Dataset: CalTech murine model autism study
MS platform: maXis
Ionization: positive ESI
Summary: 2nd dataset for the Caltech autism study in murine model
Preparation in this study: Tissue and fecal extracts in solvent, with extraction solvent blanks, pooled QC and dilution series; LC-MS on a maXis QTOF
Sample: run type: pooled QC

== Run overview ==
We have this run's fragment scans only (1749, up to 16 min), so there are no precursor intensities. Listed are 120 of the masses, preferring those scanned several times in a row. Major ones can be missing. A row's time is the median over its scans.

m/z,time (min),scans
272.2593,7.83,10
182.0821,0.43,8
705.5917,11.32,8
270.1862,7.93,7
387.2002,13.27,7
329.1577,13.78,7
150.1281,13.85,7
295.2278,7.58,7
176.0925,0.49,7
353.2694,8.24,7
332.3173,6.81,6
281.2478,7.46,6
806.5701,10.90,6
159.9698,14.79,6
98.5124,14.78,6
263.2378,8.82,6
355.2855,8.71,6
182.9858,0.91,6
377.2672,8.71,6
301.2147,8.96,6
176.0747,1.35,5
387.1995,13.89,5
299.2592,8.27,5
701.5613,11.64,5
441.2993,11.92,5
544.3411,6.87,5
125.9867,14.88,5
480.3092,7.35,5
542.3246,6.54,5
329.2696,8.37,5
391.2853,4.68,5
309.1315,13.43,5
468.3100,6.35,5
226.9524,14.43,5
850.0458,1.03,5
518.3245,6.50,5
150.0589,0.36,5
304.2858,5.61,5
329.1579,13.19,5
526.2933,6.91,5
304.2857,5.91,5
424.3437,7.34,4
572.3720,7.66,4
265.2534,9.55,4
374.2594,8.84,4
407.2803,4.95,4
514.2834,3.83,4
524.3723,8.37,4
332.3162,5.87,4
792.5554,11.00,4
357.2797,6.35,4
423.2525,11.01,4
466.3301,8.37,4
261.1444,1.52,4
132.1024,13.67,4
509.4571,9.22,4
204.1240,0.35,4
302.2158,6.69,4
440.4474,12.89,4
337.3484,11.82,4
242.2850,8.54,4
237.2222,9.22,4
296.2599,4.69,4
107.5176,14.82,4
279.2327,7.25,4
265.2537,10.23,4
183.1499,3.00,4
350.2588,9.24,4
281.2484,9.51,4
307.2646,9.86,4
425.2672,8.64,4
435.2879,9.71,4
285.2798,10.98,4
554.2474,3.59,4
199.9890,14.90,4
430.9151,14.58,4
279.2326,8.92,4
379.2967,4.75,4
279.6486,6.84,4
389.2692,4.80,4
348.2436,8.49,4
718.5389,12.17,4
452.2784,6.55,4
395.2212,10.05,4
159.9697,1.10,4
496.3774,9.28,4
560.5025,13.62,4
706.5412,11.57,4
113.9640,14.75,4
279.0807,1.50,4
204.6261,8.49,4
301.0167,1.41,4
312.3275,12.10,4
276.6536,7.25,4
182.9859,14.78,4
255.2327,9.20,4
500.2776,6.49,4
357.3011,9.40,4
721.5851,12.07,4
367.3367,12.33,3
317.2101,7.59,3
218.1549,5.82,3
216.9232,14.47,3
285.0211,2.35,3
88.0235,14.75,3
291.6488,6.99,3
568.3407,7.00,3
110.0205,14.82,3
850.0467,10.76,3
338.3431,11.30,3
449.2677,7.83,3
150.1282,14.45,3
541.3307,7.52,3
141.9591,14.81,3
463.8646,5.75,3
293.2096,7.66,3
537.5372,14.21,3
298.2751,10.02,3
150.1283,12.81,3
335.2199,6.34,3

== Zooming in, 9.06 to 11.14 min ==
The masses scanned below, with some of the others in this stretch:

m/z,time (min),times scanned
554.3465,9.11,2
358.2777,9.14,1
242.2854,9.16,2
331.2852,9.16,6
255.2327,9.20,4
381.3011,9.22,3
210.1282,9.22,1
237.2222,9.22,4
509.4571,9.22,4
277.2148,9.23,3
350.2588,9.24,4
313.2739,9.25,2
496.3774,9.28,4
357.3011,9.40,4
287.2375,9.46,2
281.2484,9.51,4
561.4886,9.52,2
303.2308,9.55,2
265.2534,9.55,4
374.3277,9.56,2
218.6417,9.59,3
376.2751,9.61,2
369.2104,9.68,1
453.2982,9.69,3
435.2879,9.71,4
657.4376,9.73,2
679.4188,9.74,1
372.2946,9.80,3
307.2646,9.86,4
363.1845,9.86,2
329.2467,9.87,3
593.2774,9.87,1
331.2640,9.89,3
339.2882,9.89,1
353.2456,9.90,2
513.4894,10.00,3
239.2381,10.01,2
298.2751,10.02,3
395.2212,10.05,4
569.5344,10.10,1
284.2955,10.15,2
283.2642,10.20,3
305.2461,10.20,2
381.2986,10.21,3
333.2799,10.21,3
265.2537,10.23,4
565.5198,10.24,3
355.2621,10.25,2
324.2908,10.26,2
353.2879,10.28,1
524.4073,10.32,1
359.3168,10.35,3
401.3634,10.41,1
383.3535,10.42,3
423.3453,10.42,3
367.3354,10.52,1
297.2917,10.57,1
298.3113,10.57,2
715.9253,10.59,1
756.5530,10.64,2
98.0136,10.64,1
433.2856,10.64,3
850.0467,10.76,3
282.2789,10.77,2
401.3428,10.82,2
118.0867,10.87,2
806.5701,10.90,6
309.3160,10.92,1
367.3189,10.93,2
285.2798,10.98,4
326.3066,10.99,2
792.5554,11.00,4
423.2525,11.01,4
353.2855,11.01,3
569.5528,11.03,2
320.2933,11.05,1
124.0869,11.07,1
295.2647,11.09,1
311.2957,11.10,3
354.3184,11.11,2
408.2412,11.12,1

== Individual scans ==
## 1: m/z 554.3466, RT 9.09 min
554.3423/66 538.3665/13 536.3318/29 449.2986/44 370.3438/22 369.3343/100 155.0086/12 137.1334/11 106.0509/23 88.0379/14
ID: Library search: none. No formula scored well. Fragments with one fitting formula: 137.1334 C10H17+, 106.0509 C3H8NO3+.

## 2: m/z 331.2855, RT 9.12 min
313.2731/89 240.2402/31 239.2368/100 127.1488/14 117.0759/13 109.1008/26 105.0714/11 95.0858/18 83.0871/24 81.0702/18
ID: C19H39O4+; most likely C19H38O4 as [M+H]+. No structure assigned.

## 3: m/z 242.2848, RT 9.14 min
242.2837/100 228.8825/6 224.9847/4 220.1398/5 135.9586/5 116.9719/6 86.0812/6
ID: Ion formula C16H36N+; adduct and structure open.

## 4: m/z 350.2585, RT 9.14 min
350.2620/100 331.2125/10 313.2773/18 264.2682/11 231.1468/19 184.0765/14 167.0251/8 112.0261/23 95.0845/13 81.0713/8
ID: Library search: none. No formula scored well.

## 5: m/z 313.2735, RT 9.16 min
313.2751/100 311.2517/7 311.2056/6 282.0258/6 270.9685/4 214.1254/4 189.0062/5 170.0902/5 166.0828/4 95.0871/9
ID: Ion formula probably C19H37O3+. A better scan would help confirm this.

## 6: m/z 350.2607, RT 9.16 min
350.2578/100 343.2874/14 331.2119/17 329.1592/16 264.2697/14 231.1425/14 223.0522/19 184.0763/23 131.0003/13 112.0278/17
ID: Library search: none. No formula scored well.

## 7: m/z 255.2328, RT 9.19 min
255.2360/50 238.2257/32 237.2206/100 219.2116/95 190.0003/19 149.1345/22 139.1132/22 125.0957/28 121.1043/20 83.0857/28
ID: Ion formula C16H31O2+; adduct and structure open. A better scan would help confirm this.

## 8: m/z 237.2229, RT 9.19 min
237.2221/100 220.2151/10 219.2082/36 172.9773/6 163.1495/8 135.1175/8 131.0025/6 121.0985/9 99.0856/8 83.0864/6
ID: Ion formula C16H29O+; adduct and structure open. A better scan would help confirm this.

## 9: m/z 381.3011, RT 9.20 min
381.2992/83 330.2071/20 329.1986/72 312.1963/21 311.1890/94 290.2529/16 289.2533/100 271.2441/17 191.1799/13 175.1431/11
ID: Probably MG 20:3, C23H40O4, as [M+H]+.

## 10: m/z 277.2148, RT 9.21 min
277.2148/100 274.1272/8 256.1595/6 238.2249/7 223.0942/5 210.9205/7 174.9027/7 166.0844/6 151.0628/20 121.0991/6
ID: Ion formula C16H30NaO2+; adduct and structure open. This ion alone may not settle the call.

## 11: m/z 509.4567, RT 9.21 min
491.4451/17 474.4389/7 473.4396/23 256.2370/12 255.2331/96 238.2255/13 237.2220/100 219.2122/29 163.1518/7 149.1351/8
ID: Ion formula C32H61O4+; adduct and structure open.
Annotated peaks: m/z 491.4451 C32H59O3+ loss of H2O | m/z 255.2331 C16H31O2+ | m/z 237.2220 C16H29O+ | m/z 219.2122 C16H27+

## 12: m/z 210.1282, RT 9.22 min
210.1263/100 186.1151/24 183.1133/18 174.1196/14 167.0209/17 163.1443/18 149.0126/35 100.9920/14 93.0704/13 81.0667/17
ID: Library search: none. No formula scored well. Fragments with one fitting formula: 163.1443 C7H19N2O2+.

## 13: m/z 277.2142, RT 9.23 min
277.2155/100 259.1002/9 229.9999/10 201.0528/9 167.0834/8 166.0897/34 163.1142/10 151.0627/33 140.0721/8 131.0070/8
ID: Ion formula C16H30NaO2+; adduct and structure open. This ion alone may not settle the call.

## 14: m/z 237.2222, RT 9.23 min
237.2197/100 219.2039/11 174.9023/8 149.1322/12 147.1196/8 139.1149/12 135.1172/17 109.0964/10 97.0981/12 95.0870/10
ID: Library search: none. No formula scored well. Fragments with one fitting formula: 149.1322 C11H17+, 135.1172 C10H15+.

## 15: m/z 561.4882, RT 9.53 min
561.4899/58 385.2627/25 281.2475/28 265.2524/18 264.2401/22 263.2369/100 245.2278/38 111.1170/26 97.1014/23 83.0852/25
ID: Ion formula C36H65O4+; adduct and structure open. Likely class: Fatty Acyls.
Annotated peaks: m/z 561.4899 precursor | m/z 281.2475 C18H33O2+ | m/z 265.2524 C18H33O+ | m/z 263.2369 C18H31O+ | m/z 245.2278 C18H29+ | m/z 111.1170 C8H15+ | m/z 97.1014 C7H13+ | m/z 83.0852 C6H11+

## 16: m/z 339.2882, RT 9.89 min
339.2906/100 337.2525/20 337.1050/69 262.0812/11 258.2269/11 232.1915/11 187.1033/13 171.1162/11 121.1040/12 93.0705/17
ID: Ion formula probably C21H39O3+. A better scan would help confirm this.

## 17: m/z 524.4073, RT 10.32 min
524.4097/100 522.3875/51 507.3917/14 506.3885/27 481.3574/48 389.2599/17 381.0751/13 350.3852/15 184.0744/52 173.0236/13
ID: Ion formula probably C27H59NO6P+.

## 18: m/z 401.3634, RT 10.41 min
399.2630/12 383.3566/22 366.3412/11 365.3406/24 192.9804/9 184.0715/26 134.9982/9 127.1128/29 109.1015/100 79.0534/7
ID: Ion formula C24H49O4+; adduct and structure open.
Annotated peaks: m/z 127.1128 C8H15O+ | m/z 109.1015 C8H13+

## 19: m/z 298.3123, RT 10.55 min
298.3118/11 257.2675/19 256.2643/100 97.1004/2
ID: C19H40NO+; most likely C19H39NO as [M+H]+. No structure assigned. Likely class: Fatty Acyls. A better scan would help confirm this.
Annotated peaks: m/z 298.3118 precursor | m/z 256.2643 C16H34NO+ loss of C3H6

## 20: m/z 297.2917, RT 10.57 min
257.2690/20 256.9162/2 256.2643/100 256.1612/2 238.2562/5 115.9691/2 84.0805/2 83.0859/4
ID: Ion formula probably C18H37N2O+. A better scan would help confirm this.
Annotated peaks: m/z 256.2643 C16H34NO+ loss of C2H3N

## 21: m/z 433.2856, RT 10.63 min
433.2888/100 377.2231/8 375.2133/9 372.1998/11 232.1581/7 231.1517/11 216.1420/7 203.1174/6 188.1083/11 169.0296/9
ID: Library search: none. No formula scored well. Mass differences fit C4H8 to 377.2231.

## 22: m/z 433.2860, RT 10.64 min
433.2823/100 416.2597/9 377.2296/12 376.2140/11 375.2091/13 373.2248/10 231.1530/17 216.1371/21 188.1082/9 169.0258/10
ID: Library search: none. No formula scored well. Mass differences fit NH3 to 416.2597.

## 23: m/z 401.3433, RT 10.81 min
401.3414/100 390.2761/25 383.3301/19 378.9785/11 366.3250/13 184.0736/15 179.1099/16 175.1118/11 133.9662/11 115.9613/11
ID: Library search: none. No formula scored well.

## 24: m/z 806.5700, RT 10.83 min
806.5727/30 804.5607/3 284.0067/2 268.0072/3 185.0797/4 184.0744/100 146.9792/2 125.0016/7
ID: C46H81NO8P+; most likely C46H80NO8P as [M+H]+. No structure assigned. Likely class: Glycerophospholipids.
Annotated peaks: m/z 806.5727 precursor | m/z 184.0744 C5H15NO4P+

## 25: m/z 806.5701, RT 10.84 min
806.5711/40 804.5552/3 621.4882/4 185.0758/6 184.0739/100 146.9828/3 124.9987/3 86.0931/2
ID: C46H81NO8P+; most likely C46H80NO8P as [M+H]+. No structure assigned. Likely class: Glycerophospholipids. A better scan would help confirm this.
Annotated peaks: m/z 806.5711 precursor | m/z 184.0739 C5H15NO4P+

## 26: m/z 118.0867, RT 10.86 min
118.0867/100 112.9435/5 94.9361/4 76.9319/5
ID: Ion formula probably C5H12NO2+.

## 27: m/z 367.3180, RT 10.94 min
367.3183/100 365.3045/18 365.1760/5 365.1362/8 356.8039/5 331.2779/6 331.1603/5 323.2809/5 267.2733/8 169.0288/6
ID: Ion formula probably C21H44NaO3+. A better scan would help confirm this.

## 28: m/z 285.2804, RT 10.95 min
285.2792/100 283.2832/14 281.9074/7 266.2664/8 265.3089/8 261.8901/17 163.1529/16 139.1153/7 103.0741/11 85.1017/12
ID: Ion formula C18H37O2+; adduct and structure open. A better scan would help confirm this.

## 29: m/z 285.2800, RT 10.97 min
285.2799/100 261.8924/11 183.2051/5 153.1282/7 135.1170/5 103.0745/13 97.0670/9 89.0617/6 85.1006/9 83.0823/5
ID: Ion formula probably C18H37O2+.

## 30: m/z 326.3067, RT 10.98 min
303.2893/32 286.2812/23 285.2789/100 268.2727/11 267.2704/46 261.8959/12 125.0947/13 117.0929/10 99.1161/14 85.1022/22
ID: Ion formula C20H40NO2+; adduct and structure open.

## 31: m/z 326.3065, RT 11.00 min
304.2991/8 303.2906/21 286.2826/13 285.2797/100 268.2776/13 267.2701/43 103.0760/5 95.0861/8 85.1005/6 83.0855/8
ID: Ion formula C20H40NO2+; adduct and structure open.
Annotated peaks: m/z 285.2797 C18H37O2+ loss of C2H3N | m/z 267.2701 C18H35O+ loss of C2H5NO | m/z 103.0760 C5H11O2+ | m/z 95.0861 C7H11+ | m/z 85.1005 C6H13+ | m/z 83.0855 C6H11+

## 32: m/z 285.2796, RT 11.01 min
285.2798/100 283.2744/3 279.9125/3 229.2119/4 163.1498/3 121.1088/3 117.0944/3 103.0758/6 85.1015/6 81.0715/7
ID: Ion formula probably C18H37O2+.

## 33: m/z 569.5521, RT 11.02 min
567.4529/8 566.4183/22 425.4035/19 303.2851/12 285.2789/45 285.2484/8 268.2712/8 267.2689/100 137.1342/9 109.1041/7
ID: Ion formula C36H73O4+; adduct and structure open.
Annotated peaks: m/z 285.2789 C18H37O2+ | m/z 267.2689 C18H35O+

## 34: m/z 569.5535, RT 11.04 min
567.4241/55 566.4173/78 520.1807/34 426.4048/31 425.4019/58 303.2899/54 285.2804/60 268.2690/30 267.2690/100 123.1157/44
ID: Ion formula C36H73O4+; adduct and structure open. A better scan would help confirm this. Some main peaks are unassigned, so the spectrum may be mixed.

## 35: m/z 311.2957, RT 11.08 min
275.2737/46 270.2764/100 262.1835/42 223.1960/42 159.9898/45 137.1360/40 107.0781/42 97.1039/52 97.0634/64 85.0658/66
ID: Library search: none. No formula scored well. Mass differences fit 2 H2O to 275.2737. Fragments with one fitting formula: 85.0658 C5H9O+.

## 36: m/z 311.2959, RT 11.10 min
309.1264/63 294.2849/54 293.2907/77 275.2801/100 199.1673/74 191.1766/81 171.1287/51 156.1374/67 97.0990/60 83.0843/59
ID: Ion formula probably C20H39O2+. Some main peaks are unassigned, so the spectrum may be mixed.

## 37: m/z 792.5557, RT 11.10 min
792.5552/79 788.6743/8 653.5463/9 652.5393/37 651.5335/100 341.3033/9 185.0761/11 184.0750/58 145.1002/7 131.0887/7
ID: Ion formula C45H79NO8P+; adduct and structure open.

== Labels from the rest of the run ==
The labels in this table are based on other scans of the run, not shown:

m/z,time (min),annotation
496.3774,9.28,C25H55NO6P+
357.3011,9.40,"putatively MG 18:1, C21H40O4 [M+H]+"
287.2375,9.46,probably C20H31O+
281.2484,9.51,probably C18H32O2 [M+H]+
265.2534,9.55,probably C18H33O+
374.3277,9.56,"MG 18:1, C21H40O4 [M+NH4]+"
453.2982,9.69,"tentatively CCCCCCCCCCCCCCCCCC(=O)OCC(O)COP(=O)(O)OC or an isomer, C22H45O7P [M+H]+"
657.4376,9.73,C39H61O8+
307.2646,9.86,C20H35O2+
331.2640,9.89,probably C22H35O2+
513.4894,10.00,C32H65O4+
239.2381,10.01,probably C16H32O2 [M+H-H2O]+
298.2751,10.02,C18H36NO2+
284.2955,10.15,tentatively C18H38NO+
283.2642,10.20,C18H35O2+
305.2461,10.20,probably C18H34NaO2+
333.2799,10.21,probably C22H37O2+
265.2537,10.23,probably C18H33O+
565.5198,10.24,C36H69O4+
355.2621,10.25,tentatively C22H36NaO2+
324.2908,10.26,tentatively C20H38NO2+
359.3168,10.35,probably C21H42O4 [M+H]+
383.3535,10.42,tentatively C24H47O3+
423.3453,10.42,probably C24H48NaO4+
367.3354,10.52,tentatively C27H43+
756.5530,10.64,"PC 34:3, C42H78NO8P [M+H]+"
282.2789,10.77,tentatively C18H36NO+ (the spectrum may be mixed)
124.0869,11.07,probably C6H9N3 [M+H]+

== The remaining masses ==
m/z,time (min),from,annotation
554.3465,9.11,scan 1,no label
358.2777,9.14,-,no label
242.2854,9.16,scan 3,probably C16H36N+
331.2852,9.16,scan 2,probably C19H38O4 [M+H]+
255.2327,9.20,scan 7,probably C16H31O2+
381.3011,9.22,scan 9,"likely MG 20:3, C23H40O4 [M+H]+"
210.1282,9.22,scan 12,no label
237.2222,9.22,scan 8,probably C16H29O+
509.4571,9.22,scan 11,C32H61O4+
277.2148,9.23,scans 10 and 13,probably C16H30NaO2+
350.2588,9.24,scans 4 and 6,no label
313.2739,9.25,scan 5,tentatively C19H37O3+
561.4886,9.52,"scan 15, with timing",probably [2M+H]+ of the molecule that gives 281.2484 (C18H32O2)
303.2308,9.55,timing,probably [M+Na]+ of the molecule that gives 281.2484 (C18H32O2)
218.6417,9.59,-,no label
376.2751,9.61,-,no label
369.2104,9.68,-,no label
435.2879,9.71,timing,probably [M+H-H2O]+ of the molecule that gives 453.2982 (tentatively CCCCCCCCCCCCCCCCCC(=O)OCC(O)COP(=O)(O)OC or an isomer)
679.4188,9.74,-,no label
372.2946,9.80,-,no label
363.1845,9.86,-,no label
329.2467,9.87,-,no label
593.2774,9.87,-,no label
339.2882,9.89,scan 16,tentatively C21H39O3+
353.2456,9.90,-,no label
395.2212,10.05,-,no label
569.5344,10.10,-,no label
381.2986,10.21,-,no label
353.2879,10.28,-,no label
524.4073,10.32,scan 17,tentatively C27H59NO6P+
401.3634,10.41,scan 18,C24H49O4+
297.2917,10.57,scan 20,tentatively C18H37N2O+
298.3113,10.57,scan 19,probably C19H39NO [M+H]+
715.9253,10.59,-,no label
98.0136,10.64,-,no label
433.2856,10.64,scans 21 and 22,no label
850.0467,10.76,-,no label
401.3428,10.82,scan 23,no label
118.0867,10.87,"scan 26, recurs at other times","tentatively C5H12NO2+ (perhaps background, or a peak's tail)"
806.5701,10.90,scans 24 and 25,probably C46H80NO8P [M+H]+
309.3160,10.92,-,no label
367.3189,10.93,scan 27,tentatively C21H44NaO3+
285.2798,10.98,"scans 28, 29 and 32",probably C18H37O2+
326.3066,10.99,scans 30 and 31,probably C20H40NO2+
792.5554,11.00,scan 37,probably C45H79NO8P+
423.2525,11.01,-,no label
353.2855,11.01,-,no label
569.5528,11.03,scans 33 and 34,C36H73O4+
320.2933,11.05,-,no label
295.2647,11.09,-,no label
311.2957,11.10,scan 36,tentatively C20H39O2+ (the spectrum may be mixed)
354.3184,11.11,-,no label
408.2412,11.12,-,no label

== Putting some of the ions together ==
- At 9.51 min, 3 masses probably come from one molecule, C18H32O2: 281.2484 [M+H]+, 303.2308 [M+Na]+ and 561.4886 [2M+H]+.
- At 9.69 min, 2 masses probably come from one molecule, tentatively CCCCCCCCCCCCCCCCCC(=O)OCC(O)COP(=O)(O)OC or an isomer (C22H45O7P): 453.2982 [M+H]+ and 435.2879 [M+H-H2O]+.